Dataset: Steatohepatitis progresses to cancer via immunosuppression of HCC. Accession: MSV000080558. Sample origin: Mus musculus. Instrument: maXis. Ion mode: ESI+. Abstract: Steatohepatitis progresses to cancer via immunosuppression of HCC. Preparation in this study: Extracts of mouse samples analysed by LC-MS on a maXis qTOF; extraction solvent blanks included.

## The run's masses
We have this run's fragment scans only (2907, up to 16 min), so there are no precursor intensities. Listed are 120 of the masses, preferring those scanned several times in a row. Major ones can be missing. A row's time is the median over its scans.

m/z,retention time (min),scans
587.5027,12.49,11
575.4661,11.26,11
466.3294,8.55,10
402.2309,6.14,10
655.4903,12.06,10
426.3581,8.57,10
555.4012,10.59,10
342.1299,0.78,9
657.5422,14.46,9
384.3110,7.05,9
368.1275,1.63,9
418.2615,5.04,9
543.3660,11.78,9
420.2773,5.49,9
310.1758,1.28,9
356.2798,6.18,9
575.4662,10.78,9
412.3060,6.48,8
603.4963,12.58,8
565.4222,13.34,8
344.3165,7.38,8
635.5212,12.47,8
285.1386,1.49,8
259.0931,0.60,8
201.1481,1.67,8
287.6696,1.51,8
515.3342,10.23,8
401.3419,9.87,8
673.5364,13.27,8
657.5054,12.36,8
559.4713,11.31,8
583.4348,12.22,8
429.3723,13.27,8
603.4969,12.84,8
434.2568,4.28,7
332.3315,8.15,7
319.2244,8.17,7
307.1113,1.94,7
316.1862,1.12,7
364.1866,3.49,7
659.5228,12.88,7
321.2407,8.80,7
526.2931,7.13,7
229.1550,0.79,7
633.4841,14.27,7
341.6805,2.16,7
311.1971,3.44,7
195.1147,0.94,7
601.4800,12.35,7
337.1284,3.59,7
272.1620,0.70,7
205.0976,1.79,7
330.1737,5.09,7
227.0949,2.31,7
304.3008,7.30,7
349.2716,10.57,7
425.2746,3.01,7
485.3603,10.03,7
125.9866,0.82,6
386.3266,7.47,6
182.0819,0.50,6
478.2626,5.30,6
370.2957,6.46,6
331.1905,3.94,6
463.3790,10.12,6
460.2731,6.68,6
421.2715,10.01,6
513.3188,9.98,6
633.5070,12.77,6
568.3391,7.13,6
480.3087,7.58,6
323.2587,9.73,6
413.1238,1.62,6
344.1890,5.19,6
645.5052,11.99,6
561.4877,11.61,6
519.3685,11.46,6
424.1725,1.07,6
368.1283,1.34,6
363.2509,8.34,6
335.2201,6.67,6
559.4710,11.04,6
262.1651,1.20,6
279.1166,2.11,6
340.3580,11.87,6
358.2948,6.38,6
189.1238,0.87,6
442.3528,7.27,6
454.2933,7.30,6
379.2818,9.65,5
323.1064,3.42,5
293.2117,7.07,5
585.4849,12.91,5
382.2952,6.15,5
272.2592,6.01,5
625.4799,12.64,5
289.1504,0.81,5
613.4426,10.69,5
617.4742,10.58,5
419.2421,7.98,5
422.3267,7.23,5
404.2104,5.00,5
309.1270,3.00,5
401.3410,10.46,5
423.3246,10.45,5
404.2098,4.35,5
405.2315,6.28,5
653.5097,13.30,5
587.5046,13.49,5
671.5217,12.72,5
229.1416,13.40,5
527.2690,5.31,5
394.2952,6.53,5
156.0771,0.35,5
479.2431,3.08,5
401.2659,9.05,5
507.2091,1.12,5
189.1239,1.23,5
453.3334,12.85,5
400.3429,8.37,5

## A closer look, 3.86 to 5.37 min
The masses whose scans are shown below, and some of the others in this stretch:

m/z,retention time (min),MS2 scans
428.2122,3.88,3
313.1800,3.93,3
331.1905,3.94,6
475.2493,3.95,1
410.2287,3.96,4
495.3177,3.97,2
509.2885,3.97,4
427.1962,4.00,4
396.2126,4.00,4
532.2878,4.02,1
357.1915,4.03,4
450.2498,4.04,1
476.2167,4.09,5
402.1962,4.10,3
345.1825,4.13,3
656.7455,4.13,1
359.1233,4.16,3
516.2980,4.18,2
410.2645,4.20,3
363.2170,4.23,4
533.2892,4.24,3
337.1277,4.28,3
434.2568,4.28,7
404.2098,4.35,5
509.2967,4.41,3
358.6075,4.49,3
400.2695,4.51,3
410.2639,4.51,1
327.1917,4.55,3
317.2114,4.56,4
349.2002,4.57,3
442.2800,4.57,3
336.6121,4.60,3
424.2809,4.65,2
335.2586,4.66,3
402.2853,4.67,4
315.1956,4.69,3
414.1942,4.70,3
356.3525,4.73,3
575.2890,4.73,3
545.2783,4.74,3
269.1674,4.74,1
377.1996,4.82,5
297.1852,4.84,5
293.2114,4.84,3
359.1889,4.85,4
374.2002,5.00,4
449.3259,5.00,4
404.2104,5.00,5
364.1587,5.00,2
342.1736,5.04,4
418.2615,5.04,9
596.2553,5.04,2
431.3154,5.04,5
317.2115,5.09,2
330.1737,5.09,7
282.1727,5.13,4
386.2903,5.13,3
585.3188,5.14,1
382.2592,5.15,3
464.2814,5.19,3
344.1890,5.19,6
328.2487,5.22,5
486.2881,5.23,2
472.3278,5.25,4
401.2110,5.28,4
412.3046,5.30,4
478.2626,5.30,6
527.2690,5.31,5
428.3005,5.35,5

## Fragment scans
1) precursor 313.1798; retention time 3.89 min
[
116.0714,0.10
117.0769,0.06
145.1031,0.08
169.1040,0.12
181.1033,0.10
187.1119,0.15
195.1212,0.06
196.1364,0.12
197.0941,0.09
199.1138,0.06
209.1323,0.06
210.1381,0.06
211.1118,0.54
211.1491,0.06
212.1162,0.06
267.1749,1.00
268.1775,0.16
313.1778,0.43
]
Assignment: Ion formula C20H25O3+; adduct and structure open. This scan alone may not settle the call. Estimated probability 0.94.
Peak assignments:
187.1119 = C13H15O+
197.0941 = C14H13O+
209.1323 = C16H17+
211.1118 = C15H15O+
211.1491 = C16H19+
267.1749 = C19H23O+
313.1778 = precursor

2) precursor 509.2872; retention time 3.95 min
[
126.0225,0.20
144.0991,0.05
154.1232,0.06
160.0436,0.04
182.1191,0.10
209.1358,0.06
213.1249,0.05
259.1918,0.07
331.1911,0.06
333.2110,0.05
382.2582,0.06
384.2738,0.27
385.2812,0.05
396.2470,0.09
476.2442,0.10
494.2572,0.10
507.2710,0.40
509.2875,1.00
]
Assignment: Ion C23H45N2O8S+, likely [M+H]+ of C23H44N2O8S; structure open. Estimated probability 0.86.
Peak assignments:
126.0225 = C2H8NO3S+
154.1232 = C9H16NO+
160.0436 = C6H10NO2S+
182.1191 = C10H16NO2+
259.1918 = C14H27O4+
333.2110 = C17H33O4S+
384.2738 = C21H38NO5+
509.2875 = precursor
Ranked candidates for C23H44N2O8S [M+H]+:
0.21 C[N+](C)(C)CC(CC(=O)[O-])OC(=O)CCCCCCCCCCCCC(=O)NCCS(=O)(=O)O (in silico)
0.79 none of these

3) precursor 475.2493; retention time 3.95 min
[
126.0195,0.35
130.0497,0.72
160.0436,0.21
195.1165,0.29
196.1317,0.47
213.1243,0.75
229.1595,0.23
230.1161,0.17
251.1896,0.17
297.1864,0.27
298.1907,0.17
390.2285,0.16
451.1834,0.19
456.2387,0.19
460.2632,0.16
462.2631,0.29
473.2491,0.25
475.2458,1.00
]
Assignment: Formula: undetermined. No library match.

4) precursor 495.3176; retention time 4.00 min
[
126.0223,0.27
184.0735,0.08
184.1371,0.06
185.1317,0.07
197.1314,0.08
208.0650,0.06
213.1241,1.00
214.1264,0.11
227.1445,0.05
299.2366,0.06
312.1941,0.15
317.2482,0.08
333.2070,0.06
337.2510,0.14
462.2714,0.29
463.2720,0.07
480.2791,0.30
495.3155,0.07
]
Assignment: Tentative composition C25H43N4O6+. Estimated probability 0.62.
Peak assignments:
185.1317 = C14H17+
197.1314 = C15H17+
213.1241 = C10H17N2O3+
227.1445 = C16H19O+
299.2366 = C21H31O+
312.1941 = C15H26N3O4+
317.2482 = C21H33O2+
333.2070 = C20H29O4+
495.3155 = precursor

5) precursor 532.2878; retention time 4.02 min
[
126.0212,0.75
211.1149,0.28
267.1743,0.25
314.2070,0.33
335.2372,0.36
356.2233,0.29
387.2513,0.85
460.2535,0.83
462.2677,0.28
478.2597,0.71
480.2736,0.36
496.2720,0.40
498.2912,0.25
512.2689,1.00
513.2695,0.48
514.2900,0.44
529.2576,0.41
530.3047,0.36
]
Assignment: Ion C26H46NO8S+, likely [M+H]+ of C26H45NO8S; structure open. This scan alone may not settle the call. Estimated probability 0.89.
Peak assignments:
126.0212 = C2H8NO3S+
211.1149 = C12H19OS+
267.1743 = C19H23O+
356.2233 = C19H34NO3S+
387.2513 = C24H35O4+
460.2535 = C26H38NO4S+
478.2597 = C26H40NO5S+
496.2720 = C26H42NO6S+
Ranked candidates for C26H45NO8S [M+H]+:
0.09 CC(CCC(=O)NCCS(=O)(=O)O)C1CCC2C3C(O)CC4C(O)C(O)CCC4(C)C3CC(O)C12C
0.05 CC(CCC(=O)NCCS(=O)(=O)O)C1CCC2(O)C3C(O)CC4CC(O)CC(O)C4(C)C3CCC12C
0.03 CCC12CCC(O)CC1C(O)C(O)C1C3CCC(C(C)CCC(=O)NCCS(=O)(=O)O)C3C(O)CC12
0.83 none of these

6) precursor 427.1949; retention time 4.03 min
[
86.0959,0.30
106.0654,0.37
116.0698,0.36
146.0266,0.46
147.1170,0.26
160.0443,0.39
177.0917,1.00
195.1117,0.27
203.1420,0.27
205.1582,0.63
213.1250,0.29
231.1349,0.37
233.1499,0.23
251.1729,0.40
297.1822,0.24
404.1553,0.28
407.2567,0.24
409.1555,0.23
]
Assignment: Small ions: 147.1170 C11H15+, 116.0698 C5H10NO2+, 106.0654 C7H8N+, 86.0959 C5H12N+. Formula: undetermined. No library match.

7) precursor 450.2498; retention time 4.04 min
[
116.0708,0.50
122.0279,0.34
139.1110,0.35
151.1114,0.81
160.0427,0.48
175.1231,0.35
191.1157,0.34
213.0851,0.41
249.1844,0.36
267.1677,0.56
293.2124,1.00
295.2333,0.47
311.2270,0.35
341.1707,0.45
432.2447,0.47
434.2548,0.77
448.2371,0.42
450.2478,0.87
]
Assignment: Small ions: 116.0708 C5H10NO2+. Formula: undetermined. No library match.

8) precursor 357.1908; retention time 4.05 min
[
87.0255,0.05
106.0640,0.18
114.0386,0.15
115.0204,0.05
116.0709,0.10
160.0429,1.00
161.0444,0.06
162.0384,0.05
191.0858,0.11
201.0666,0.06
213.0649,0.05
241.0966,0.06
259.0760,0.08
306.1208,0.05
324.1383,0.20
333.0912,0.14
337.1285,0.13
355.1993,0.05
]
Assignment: Tentative composition C18H29O7+. Another ion of the same compound would help confirm this. Some main peaks are unassigned, so the spectrum may be mixed.

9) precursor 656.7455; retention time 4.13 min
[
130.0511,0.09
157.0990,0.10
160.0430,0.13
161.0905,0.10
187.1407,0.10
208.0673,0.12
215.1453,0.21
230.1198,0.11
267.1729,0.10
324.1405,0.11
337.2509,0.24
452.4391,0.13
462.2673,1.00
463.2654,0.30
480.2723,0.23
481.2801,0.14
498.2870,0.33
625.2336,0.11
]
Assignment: Small ions: 161.0905 C6H13N2O3+. Formula: undetermined. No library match.

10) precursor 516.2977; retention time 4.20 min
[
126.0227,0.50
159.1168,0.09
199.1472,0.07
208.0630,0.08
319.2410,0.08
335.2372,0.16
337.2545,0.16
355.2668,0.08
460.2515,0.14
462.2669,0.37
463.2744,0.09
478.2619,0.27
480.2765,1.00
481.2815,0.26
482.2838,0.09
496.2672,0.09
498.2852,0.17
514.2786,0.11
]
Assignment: C26H45NO7S, [M+H]+: taurohyocholic acid or an isomer (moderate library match). CC(CCC(=O)NCCS(=O)(=O)O)C1CCC2C3C(O)C(O)C4CC(O)CCC4(C)C3CCC12C The isomer Taurocholic acid (CC(CCC(=O)NCCS(=O)(=O)O)C1CCC2C3C(O)CC4CC(O)CCC4(C)C3CC(O)C12C) fits about as well.
Peak assignments:
126.0227 = C2H8NO3S+
159.1168 = C12H15+
199.1472 = C15H19+
208.0630 = C7H14NO4S+
319.2410 = C24H31+
355.2668 = C21H39O2S+
462.2669 = C26H40NO4S+
463.2744 = C23H43O7S+
480.2765 = C26H42NO5S+

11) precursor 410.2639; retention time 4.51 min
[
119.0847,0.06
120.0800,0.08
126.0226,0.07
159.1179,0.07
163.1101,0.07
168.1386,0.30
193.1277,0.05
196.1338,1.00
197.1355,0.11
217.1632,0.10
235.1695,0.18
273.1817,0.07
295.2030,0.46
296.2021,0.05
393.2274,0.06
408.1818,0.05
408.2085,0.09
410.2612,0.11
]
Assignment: Ion C21H36N3O5+, likely [M+H]+ of C21H35N3O5; structure open. Estimated probability 0.88. Class: Carboxylic acids and derivatives. This scan alone may not settle the call.
Peak assignments:
119.0847 = C9H11+
120.0800 = C8H10N+
159.1179 = C12H15+
168.1386 = C10H18NO+
196.1338 = C11H18NO2+
235.1695 = C15H23O2+
295.2030 = C16H27N2O3+
296.2021 = C20H26NO+
410.2612 = precursor

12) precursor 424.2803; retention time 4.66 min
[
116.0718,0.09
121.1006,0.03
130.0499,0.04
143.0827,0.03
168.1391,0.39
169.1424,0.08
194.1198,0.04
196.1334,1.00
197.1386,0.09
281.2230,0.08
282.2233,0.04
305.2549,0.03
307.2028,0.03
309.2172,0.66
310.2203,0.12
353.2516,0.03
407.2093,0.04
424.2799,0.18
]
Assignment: Ion C22H38N3O5+, likely [M+H]+ of C22H37N3O5; structure open. Estimated probability 0.94.
Peak assignments:
116.0718 = C5H10NO2+
130.0499 = C5H8NO3+
168.1391 = C10H18NO+
196.1334 = C11H18NO2+
281.2230 = C16H29N2O2+
282.2233 = C20H28N+
309.2172 = C17H29N2O3+
424.2799 = precursor

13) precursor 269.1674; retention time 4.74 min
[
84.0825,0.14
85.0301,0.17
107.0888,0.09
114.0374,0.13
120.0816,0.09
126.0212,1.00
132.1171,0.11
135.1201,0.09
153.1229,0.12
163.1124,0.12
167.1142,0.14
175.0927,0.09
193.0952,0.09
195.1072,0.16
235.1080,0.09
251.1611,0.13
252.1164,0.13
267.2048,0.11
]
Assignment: Formula: undetermined. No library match.

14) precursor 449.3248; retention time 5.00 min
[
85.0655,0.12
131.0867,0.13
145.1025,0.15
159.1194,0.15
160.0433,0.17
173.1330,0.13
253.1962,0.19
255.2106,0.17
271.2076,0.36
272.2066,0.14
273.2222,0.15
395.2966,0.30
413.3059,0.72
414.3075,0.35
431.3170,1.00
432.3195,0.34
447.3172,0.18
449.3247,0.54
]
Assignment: Tentative composition C27H45O5+. Estimated probability 0.86.
Peak assignments:
85.0655 = C5H9O+
131.0867 = C10H11+
145.1025 = C11H13+
173.1330 = C13H17+
255.2106 = C19H27+
271.2076 = C19H27O+
273.2222 = C19H29O+
395.2966 = C27H39O2+
413.3059 = C27H41O3+
431.3170 = C27H43O4+
449.3247 = precursor

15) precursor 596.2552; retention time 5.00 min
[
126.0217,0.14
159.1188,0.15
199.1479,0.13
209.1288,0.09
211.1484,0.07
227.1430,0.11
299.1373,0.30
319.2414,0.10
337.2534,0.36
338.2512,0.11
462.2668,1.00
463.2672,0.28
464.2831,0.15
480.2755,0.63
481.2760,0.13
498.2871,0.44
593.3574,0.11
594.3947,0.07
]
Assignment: [M+H]+ of C26H45NO10S2; a weak lead is 3-Sulfocholyltaurine, CC(CCC(=O)NCCS(=O)(=O)O)C1CCC2C3C(O)CC4CC(OS(=O)(=O)O)CCC4(C)C3CC(O)C12C or something close to it. Estimated probability 0.51.
Peak assignments:
126.0217 = C2H8NO3S+
159.1188 = C9H19S+
199.1479 = C15H19+
211.1484 = C16H19+
227.1430 = C16H19O+
319.2414 = C24H31+
463.2672 = C23H43O7S+
498.2871 = C26H44NO6S+
Ranked candidates for C26H45NO10S2 [M+H]+:
0.32 3-Sulfocholyltaurine, CC(CCC(=O)NCCS(=O)(=O)O)C1CCC2C3C(O)CC4CC(OS(=O)(=O)O)CCC4(C)C3CC(O)C12C
0.07 CC(CCC(=O)NCCS(=O)(=O)O)C1CCC2C3C(OS(=O)(=O)O)CC4CC(O)CCC4(C)C3CC(O)C12C
0.03 CC(CCC(=O)NCCS(=O)(=O)O)C1CCC2C3C(OS(=O)(=O)O)C(O)C4CC(O)CCC4(C)C3CCC12C
0.58 none of these

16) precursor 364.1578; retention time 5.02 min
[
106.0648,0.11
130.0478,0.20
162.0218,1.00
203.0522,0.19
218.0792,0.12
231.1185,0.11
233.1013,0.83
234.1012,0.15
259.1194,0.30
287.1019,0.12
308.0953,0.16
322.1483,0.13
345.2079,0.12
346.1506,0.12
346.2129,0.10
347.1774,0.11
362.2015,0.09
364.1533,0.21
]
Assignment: Mass differences fit C2H2O to 322.1483, C4H8 to 308.0953. Formula: undetermined. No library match.

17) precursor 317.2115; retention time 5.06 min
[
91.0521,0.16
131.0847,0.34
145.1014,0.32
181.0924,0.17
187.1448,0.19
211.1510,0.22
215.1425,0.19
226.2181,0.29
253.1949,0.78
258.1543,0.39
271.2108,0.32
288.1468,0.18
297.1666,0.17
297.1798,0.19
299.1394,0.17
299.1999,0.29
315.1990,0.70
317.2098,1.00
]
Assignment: Ion C20H29O3+, likely [M+H]+ of C20H28O3; structure open. Some main peaks are unassigned, so the spectrum may be mixed.

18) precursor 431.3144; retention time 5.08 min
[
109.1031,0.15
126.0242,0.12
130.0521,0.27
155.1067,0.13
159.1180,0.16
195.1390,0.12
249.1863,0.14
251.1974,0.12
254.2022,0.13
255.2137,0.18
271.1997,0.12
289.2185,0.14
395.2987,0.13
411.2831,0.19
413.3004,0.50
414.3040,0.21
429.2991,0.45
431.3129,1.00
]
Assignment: Tentative composition C27H43O4+.

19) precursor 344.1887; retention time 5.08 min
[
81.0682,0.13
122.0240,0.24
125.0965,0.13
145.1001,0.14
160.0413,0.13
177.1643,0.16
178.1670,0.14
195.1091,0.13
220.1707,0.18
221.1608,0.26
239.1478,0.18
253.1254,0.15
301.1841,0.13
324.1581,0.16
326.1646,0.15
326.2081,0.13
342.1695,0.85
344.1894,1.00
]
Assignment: Mass differences fit HNCO to 301.1841, C3H9NO2 to 253.1254. Candidate ion formulas, none certain: C17H30NO4S+ 0.35. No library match.

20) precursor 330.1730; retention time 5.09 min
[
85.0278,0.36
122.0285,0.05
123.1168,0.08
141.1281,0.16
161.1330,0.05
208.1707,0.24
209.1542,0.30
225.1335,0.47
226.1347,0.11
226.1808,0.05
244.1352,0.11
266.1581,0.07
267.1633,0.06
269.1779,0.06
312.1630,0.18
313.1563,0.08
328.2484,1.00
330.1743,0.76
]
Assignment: Tentative composition C16H28NO4S+. Estimated probability 0.70.
Peak assignments:
85.0278 = C4H5O2+
122.0285 = C3H8NO2S+
123.1168 = C9H15+
141.1281 = C9H17O+
161.1330 = C12H17+
208.1707 = C13H22NO+
209.1542 = C13H21O2+
226.1808 = C13H24NO2+
266.1581 = C15H24NOS+
312.1630 = C16H26NO3S+
330.1743 = precursor

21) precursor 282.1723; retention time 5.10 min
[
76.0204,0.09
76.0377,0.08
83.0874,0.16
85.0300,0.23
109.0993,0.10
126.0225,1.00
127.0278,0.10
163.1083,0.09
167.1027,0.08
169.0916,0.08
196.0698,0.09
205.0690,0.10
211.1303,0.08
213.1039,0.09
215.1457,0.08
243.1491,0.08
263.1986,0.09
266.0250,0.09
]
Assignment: Tentative composition C12H28NO4S+. This scan alone may not settle the call. Estimated probability 0.80.
Peak assignments:
76.0204 = C2H6NS+
76.0377 = C2H6NO2+
85.0300 = C4H5O2+
109.0993 = C8H13+
126.0225 = C2H8NO3S+

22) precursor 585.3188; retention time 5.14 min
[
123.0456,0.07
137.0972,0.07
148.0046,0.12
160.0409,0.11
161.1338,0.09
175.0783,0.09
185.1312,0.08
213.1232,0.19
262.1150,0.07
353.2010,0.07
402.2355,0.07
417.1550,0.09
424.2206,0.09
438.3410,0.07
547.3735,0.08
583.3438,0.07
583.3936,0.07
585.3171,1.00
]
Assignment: Tentative composition C27H50N2NaO8S+. Another ion of the same compound would help confirm this. Estimated probability 0.58.
Peak assignments:
137.0972 = C9H13O+
161.1338 = C12H17+
175.0783 = C8H15O2S+
585.3171 = precursor

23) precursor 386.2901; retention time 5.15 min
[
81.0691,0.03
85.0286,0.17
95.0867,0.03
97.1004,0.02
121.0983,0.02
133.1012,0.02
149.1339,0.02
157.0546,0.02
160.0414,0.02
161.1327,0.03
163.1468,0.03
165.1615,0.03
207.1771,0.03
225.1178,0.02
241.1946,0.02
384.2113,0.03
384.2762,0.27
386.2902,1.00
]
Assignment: Tentative composition C21H40NO5+.

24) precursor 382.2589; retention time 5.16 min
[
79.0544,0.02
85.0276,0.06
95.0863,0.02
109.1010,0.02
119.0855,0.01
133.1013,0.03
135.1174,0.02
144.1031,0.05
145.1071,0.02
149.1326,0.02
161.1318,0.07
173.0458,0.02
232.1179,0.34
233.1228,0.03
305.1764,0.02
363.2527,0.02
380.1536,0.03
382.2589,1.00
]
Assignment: Tentative composition C21H36NO5+. This scan alone may not settle the call. Estimated probability 0.74.
Peak assignments:
79.0544 = C6H7+
85.0276 = C4H5O2+
95.0863 = C7H11+
109.1010 = C8H13+
119.0855 = C9H11+
133.1013 = C10H13+
135.1174 = C10H15+
144.1031 = C7H14NO2+
149.1326 = C11H17+
161.1318 = C12H17+
173.0458 = C7H9O5+
232.1179 = C10H18NO5+
305.1764 = C18H25O4+
382.2589 = precursor

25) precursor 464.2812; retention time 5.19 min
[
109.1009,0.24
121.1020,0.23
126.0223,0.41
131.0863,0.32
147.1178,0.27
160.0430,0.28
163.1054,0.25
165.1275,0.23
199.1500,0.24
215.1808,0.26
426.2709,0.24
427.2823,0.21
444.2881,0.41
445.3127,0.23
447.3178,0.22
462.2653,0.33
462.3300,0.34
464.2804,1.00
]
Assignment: Tentative composition C26H42NO4S+. This scan alone may not settle the call. Estimated probability 0.84.
Peak assignments:
109.1009 = C8H13+
121.1020 = C9H13+
126.0223 = C2H8NO3S+
131.0863 = C10H11+
147.1178 = C11H15+
160.0430 = C6H10NO2S+
165.1275 = C11H17O+
426.2709 = C23H40NO4S+
464.2804 = precursor

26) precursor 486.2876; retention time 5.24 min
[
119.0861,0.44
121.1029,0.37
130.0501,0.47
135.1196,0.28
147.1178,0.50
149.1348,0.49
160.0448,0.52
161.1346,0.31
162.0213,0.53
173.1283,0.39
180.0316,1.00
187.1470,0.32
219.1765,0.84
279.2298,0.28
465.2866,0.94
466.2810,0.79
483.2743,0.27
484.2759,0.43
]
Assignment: Tentative composition C25H44NO6S+. This scan alone may not settle the call. Estimated probability 0.81.
Peak assignments:
119.0861 = C9H11+
147.1178 = C11H15+
161.1346 = C9H21S+
162.0213 = C5H8NO3S+
180.0316 = C5H10NO4S+
187.1470 = C14H19+
279.2298 = C18H31O2+

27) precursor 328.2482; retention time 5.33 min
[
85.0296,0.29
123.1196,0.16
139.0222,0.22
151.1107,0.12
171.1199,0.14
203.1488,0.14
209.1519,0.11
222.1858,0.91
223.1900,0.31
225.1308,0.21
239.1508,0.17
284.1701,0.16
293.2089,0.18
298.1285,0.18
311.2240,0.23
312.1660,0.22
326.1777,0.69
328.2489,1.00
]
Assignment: Tentative composition C18H34NO4+.

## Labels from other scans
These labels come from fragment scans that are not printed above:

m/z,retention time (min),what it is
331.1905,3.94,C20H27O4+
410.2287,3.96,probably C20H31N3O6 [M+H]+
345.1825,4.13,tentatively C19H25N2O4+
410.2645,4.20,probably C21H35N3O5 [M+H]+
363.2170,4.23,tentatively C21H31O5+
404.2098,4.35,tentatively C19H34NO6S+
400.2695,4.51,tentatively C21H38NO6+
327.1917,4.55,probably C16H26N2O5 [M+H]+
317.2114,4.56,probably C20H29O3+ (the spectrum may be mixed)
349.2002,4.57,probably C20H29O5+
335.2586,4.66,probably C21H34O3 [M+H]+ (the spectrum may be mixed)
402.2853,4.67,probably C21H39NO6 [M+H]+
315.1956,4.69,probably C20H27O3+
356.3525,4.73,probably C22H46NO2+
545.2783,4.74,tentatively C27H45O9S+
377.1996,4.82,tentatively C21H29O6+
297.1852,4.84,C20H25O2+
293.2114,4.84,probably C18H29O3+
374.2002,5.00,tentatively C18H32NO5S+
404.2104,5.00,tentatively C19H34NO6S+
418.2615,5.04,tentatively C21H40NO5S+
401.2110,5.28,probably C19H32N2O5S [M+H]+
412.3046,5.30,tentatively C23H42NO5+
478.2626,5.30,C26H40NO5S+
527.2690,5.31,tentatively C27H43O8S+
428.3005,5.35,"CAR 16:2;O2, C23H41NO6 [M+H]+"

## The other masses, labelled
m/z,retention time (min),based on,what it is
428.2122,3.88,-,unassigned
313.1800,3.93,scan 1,probably C20H25O3+
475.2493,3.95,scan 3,unassigned
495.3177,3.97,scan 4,tentatively C25H43N4O6+
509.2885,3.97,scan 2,probably C23H44N2O8S [M+H]+
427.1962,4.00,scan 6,unassigned
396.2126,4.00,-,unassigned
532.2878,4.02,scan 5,probably C26H45NO8S [M+H]+
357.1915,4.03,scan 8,tentatively C18H29O7+ (the spectrum may be mixed)
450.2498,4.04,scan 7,unassigned
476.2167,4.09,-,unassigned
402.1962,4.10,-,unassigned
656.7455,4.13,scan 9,unassigned
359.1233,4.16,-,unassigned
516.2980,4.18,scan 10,"tentatively taurohyocholic acid or an isomer, C26H45NO7S [M+H]+"
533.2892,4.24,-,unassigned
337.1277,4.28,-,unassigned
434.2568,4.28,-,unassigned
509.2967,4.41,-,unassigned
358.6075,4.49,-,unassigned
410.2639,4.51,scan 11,probably C21H35N3O5 [M+H]+
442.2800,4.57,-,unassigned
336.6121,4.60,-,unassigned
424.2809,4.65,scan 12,probably C22H37N3O5 [M+H]+
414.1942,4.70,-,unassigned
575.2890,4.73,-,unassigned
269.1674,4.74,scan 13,unassigned
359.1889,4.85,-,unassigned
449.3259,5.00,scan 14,tentatively C27H45O5+
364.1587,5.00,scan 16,unassigned
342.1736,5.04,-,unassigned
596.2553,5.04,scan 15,"tentatively 3-Sulfocholyltaurine or an isomer, C26H45NO10S2 [M+H]+"
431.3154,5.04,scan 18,tentatively C27H43O4+
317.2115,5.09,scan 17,probably C20H28O3 [M+H]+ (the spectrum may be mixed)
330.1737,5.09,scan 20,tentatively C16H28NO4S+
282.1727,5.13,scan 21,tentatively C12H28NO4S+
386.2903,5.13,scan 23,tentatively C21H40NO5+
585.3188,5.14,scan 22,tentatively C27H50N2NaO8S+
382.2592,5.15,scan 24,tentatively C21H36NO5+
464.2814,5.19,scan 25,tentatively C26H42NO4S+
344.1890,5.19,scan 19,unassigned
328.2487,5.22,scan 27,tentatively C18H34NO4+
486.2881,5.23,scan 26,tentatively C25H44NO6S+
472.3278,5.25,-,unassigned